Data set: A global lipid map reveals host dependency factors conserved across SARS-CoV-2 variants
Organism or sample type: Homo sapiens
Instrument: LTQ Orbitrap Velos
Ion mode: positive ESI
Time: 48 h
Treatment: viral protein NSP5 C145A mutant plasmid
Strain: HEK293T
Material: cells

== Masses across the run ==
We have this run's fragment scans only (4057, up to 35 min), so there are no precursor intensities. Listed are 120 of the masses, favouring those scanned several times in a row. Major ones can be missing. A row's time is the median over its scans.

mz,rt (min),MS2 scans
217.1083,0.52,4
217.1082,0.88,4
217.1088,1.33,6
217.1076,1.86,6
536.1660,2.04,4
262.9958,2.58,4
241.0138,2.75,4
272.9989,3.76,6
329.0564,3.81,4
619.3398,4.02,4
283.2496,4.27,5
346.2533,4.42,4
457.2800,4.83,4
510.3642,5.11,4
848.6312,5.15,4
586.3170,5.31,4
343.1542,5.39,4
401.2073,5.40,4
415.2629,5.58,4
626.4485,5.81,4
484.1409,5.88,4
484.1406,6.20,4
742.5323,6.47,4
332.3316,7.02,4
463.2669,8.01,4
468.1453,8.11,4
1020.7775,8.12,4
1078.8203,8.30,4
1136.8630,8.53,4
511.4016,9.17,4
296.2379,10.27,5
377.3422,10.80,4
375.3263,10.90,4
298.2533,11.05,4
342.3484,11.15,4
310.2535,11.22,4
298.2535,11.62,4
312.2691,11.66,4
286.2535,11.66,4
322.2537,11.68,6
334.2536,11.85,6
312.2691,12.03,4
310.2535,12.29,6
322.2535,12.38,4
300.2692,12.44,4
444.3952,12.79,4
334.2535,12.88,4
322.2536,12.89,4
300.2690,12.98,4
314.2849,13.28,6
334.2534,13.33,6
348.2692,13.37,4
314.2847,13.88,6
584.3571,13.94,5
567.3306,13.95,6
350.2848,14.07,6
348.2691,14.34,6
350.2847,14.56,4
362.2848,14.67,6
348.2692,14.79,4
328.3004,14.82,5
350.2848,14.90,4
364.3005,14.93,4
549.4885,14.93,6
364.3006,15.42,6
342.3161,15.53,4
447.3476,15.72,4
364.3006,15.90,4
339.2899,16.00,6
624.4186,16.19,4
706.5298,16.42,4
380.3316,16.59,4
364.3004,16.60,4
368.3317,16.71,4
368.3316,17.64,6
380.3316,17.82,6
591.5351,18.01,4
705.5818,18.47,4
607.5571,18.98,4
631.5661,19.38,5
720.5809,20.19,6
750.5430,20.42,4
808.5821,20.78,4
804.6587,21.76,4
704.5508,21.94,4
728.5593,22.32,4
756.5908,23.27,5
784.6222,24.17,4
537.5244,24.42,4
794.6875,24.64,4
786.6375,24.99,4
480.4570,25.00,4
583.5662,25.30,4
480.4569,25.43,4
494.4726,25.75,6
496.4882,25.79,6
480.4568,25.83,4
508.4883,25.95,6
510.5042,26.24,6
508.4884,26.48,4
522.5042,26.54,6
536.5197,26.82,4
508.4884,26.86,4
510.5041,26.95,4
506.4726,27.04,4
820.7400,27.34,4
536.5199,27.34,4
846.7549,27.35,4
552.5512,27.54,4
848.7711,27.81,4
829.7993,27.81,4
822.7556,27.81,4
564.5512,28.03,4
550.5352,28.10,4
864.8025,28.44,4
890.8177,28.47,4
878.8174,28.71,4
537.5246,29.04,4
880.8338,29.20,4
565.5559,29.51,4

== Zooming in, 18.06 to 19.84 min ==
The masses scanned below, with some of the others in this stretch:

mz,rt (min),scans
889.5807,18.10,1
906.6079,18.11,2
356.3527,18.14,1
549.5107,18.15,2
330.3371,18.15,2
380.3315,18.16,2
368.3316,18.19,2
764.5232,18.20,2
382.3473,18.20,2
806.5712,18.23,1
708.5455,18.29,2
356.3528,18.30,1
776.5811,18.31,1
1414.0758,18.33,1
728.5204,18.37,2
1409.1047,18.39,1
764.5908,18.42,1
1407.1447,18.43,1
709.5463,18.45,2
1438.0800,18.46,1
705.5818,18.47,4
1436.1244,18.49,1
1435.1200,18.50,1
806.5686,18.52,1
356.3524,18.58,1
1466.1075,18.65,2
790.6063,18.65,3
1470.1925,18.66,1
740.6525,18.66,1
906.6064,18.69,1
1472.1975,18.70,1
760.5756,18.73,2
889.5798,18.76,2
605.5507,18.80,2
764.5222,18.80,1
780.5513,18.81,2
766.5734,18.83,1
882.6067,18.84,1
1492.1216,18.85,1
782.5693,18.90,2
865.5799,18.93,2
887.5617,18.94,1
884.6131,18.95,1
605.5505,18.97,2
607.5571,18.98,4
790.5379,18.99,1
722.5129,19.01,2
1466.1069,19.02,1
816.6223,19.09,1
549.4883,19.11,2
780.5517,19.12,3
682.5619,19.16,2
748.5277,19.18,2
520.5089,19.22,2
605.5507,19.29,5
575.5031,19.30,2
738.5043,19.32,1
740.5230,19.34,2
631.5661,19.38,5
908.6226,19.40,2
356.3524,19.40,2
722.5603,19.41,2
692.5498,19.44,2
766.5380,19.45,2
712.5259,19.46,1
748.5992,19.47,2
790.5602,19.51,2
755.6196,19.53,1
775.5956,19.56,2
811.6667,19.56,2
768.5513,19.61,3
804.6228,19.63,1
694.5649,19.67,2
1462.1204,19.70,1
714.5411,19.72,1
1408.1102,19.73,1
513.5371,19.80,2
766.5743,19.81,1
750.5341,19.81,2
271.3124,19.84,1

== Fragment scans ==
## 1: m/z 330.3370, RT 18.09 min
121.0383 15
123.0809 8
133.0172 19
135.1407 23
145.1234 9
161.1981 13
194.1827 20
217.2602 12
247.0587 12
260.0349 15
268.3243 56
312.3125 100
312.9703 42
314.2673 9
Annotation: Ion formula probably C20H44NO2+. Some main peaks are unassigned, so the spectrum may be mixed.

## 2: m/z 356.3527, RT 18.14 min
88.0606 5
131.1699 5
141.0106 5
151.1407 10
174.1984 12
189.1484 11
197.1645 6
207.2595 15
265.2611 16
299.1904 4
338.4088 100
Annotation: Ion formula C22H46NO2+; adduct and structure open. Some main peaks are unassigned, so the spectrum may be mixed.

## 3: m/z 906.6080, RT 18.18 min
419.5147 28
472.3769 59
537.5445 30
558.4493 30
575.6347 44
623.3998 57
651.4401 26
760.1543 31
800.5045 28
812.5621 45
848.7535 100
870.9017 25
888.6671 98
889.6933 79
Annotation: Ion formula probably C47H89NO13P+. A better scan would help confirm this.

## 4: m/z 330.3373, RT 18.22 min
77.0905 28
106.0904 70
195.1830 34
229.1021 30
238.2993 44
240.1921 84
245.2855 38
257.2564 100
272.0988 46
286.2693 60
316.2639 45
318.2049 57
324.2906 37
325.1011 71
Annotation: Ion formula probably C20H44NO2+. Some main peaks are unassigned, so the spectrum may be mixed.

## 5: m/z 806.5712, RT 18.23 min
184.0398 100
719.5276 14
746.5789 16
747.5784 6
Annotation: A weak lead: PC 38:6, C46H80NO8P, [M+H]+. A better scan would help confirm this.
Peaks:
  m/z 184.0398 C11H6NO2+

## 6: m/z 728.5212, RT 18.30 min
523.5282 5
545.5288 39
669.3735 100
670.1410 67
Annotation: Ion formula probably C38H76NNaO8P+. A better scan would help confirm this. Some main peaks are unassigned, so the spectrum may be mixed.

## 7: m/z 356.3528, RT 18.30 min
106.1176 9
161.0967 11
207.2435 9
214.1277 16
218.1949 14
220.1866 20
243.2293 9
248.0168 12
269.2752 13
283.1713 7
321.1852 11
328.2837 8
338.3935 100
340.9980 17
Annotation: Ion formula probably C22H46NO2+. Some main peaks are unassigned, so the spectrum may be mixed.

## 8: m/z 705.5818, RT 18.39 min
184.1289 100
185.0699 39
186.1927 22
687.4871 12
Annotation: Ion formula probably C47H77O4+. A better scan would help confirm this. Some main peaks are unassigned, so the spectrum may be mixed.

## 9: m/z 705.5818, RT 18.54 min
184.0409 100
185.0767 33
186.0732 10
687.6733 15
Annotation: Ion formula probably C47H77O4+. A better scan would help confirm this. Some main peaks are unassigned, so the spectrum may be mixed.

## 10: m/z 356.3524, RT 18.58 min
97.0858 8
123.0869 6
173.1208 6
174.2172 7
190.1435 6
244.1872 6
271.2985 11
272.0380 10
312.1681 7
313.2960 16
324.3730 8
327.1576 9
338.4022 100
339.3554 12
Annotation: Ion formula C22H46NO2+; adduct and structure open. Some main peaks are unassigned, so the spectrum may be mixed.

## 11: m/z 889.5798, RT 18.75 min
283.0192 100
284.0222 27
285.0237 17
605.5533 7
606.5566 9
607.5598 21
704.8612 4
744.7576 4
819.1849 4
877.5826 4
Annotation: Ion formula probably C47H86O13P+. A better scan would help confirm this.

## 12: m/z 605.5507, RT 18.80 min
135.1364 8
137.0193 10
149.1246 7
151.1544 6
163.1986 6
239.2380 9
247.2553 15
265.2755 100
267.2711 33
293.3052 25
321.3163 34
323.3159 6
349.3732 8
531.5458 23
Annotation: Ion formula probably C39H73O4+. Some main peaks are unassigned, so the spectrum may be mixed.

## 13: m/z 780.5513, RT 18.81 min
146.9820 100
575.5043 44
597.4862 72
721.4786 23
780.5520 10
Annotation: Likely formula C42H80NO8P ([M+Na]+, ion C42H80NNaO8P+). Class: Glycerophospholipids.
Peaks:
  m/z 780.5520 precursor
  m/z 721.4786 C39H71NaO8P+
  m/z 146.9820 C2H5NaO4P+

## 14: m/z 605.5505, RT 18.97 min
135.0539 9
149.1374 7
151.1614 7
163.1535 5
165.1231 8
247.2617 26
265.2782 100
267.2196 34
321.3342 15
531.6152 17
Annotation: Ion formula probably C39H73O4+. Some main peaks are unassigned, so the spectrum may be mixed.

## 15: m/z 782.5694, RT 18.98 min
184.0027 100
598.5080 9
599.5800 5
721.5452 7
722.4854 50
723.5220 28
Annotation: Likely the lipid PC 36:4 (C44H80NO8P, [M+H]+).
Peaks:
  m/z 723.5220 C41H74NO7P+•

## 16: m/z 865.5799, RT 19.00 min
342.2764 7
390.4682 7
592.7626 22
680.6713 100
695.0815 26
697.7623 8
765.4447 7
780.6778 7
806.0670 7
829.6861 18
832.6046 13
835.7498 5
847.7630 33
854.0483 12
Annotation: Ion formula probably C45H86O13P+. Another ion of the same compound would help confirm this. Some main peaks are unassigned, so the spectrum may be mixed.

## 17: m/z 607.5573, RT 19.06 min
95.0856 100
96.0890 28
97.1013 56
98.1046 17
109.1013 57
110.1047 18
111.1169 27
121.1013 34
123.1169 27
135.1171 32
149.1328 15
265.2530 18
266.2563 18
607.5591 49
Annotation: Fragments with one fitting formula: 149.1328 C11H17+, 135.1171 C10H15+, 123.1169 C9H15+, 121.1013 C9H13+, 111.1169 C8H15+, 109.1013 C8H13+, 97.1013 C7H13+, 95.0856 C7H11+. Formula: undetermined. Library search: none.

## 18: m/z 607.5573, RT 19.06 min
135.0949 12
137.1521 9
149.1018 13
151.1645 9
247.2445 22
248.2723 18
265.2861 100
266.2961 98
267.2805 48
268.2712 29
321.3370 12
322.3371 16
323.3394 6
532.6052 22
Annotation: Ion formula probably C39H73O4+. What was isolated is the M+2 isotope of that ion.

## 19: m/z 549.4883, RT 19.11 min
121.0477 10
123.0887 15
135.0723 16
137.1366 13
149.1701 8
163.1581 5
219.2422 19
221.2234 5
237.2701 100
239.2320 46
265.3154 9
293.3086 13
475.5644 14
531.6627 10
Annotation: Ion formula C35H65O4+; adduct and structure open. A better scan would help confirm this. Some main peaks are unassigned, so the spectrum may be mixed.

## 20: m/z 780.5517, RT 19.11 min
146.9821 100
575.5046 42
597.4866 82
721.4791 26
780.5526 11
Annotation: Likely formula C42H80NO8P ([M+Na]+, ion C42H80NNaO8P+). Class: Glycerophospholipids.
Peaks:
  m/z 780.5526 precursor
  m/z 721.4791 C39H71NaO8P+
  m/z 575.5046 C37H67O4+
  m/z 146.9821 C2H5NaO4P+

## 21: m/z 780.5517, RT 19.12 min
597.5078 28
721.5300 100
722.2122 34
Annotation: Ion formula C42H80NNaO8P+; adduct and structure open. A better scan would help confirm this. Some main peaks are unassigned, so the spectrum may be mixed.

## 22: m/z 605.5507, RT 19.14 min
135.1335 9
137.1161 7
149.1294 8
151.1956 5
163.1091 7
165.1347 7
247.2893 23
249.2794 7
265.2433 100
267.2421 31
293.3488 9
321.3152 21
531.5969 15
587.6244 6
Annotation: Ion formula probably C39H73O4+. Some main peaks are unassigned, so the spectrum may be mixed.

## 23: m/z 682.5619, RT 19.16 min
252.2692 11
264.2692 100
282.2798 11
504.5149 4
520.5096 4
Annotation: Likely the lipid HexCer 34:1;O2 (C40H77NO8, [M+H-H2O]+).
Peaks:
  m/z 520.5096 C34H66NO2+
  m/z 504.5149 C34H66NO+
  m/z 282.2798 C18H36NO+
  m/z 264.2692 C18H34N+
  m/z 252.2692 C17H34N+

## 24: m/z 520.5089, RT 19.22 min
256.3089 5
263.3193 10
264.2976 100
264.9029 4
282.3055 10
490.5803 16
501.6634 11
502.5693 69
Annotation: Ion formula C34H66NO2+; adduct and structure open. A better scan would help confirm this. Some main peaks are unassigned, so the spectrum may be mixed.

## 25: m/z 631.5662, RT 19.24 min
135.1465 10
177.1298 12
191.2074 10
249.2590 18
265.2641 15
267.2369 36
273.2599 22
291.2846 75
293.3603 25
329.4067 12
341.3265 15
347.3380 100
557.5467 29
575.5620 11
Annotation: Ion formula probably C41H75O4+. A better scan would help confirm this. Some main peaks are unassigned, so the spectrum may be mixed.

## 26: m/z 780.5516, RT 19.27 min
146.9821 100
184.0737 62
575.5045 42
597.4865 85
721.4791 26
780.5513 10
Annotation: Likely formula C42H80NO8P ([M+Na]+, ion C42H80NNaO8P+). Class: Glycerophospholipids.
Peaks:
  m/z 780.5513 precursor
  m/z 721.4791 C39H71NaO8P+
  m/z 575.5045 C37H67O4+
  m/z 146.9821 C2H5NaO4P+

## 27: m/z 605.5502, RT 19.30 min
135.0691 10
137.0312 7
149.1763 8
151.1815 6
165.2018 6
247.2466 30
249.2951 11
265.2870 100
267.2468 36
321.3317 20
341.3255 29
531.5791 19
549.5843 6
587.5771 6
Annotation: Ion formula probably C39H73O4+. Some main peaks are unassigned, so the spectrum may be mixed.

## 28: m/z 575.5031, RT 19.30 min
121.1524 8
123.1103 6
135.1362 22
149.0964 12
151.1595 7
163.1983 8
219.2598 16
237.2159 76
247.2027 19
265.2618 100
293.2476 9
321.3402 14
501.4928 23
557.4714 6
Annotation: Ion formula probably C37H67O4+. A better scan would help confirm this. Some main peaks are unassigned, so the spectrum may be mixed.

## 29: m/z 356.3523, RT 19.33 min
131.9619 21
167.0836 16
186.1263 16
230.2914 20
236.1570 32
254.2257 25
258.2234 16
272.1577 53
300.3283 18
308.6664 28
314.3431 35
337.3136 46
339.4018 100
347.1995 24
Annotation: Ion formula probably C22H46NO2+. Some main peaks are unassigned, so the spectrum may be mixed.

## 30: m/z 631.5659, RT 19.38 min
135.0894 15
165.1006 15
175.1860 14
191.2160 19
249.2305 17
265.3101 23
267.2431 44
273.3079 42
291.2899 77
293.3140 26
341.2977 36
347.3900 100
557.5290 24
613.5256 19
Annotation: Ion formula probably C41H75O4+. A better scan would help confirm this. Some main peaks are unassigned, so the spectrum may be mixed.

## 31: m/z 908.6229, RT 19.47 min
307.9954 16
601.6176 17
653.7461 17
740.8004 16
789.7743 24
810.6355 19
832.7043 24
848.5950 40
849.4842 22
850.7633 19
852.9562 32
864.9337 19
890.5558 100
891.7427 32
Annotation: Ion formula probably C47H91NO13P+. A better scan would help confirm this. Some main peaks are unassigned, so the spectrum may be mixed.

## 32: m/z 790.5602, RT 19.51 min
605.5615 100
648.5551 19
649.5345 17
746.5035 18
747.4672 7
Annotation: Ion formula probably C42H81NO10P+.

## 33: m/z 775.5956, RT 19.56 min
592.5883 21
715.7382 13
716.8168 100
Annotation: Ion formula probably C42H84N2O8P+. A better scan would help confirm this. Some main peaks are unassigned, so the spectrum may be mixed.

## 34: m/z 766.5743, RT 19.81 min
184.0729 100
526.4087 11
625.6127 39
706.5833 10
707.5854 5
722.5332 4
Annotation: Lipid: PC O-36:5 (C44H80NO7P, [M+H]+).
Peaks:
  m/z 184.0729 C5H15NO4P+

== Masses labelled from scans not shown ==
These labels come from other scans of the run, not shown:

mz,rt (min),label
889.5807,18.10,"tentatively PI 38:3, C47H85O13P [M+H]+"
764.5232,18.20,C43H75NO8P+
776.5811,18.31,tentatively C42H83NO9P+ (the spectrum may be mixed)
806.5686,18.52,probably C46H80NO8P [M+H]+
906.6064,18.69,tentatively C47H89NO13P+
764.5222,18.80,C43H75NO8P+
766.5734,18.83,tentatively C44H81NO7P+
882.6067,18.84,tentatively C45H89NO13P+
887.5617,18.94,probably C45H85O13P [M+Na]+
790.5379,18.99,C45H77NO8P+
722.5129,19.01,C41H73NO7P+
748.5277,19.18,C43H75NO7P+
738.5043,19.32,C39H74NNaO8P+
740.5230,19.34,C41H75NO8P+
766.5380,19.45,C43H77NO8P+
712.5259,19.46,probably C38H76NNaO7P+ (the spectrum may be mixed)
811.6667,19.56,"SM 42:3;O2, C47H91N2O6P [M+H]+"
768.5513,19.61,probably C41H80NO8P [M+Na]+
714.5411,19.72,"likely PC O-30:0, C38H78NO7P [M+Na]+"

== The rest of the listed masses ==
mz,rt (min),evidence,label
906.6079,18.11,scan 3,tentatively C47H89NO13P+
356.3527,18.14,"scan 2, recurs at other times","probably C22H46NO2+ (the spectrum may be mixed) (perhaps background, or a peak's tail)"
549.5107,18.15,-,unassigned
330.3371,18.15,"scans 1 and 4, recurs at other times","tentatively C20H44NO2+ (the spectrum may be mixed) (perhaps background, or a peak's tail)"
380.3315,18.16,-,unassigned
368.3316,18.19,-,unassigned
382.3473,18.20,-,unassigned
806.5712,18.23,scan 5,"tentatively PC 38:6, C46H80NO8P [M+H]+"
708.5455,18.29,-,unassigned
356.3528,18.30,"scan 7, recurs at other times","tentatively C22H46NO2+ (the spectrum may be mixed) (perhaps background, or a peak's tail)"
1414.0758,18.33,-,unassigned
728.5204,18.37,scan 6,tentatively C38H76NNaO8P+ (the spectrum may be mixed)
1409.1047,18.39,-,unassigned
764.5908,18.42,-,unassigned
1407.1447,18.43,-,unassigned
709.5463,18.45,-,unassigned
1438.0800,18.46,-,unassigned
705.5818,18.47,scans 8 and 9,tentatively C47H77O4+ (the spectrum may be mixed)
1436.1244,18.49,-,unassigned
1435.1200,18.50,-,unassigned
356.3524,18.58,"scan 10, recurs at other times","probably C22H46NO2+ (the spectrum may be mixed) (perhaps background, or a peak's tail)"
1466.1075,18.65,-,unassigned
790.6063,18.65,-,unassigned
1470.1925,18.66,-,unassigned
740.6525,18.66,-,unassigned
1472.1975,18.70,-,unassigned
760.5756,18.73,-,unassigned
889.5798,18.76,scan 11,tentatively C47H86O13P+
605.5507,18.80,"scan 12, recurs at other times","tentatively C39H73O4+ (the spectrum may be mixed) (perhaps background, or a peak's tail)"
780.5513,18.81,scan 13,probably C42H80NO8P [M+Na]+
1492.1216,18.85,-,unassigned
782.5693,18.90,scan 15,"likely PC 36:4, C44H80NO8P [M+H]+"
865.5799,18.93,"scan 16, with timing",probably [M+H]+ of the molecule that gives 887.5617 (C45H85O13P)
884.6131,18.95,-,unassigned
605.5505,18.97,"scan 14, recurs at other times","tentatively C39H73O4+ (the spectrum may be mixed) (perhaps background, or a peak's tail)"
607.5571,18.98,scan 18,perhaps an isotope peak of C39H73O4+
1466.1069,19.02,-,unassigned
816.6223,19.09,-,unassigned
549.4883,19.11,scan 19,probably C35H65O4+ (the spectrum may be mixed)
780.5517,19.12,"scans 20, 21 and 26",probably C42H80NO8P [M+Na]+
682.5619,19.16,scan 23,"likely HexCer 34:1;O2, C40H77NO8 [M+H-H2O]+"
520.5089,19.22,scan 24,probably C34H66NO2+ (the spectrum may be mixed)
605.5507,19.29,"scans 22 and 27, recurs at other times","tentatively C39H73O4+ (the spectrum may be mixed) (perhaps background, or a peak's tail)"
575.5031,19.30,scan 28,tentatively C37H67O4+ (the spectrum may be mixed)
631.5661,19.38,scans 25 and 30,tentatively C41H75O4+ (the spectrum may be mixed)
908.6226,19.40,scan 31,tentatively C47H91NO13P+ (the spectrum may be mixed)
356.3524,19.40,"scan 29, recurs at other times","tentatively C22H46NO2+ (the spectrum may be mixed) (perhaps background, or a peak's tail)"
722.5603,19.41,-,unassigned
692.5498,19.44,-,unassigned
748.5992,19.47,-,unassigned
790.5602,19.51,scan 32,tentatively C42H81NO10P+
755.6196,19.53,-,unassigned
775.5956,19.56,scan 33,tentatively C42H84N2O8P+ (the spectrum may be mixed)
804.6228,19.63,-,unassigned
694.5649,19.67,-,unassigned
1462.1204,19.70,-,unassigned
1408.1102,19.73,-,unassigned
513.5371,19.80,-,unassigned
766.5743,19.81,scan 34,"PC O-36:5, C44H80NO7P [M+H]+"
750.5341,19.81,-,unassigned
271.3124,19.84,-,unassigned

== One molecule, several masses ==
- At 18.94 min, 2 masses probably come from one molecule, C45H85O13P: 887.5617 [M+Na]+ and 865.5799 [M+H]+.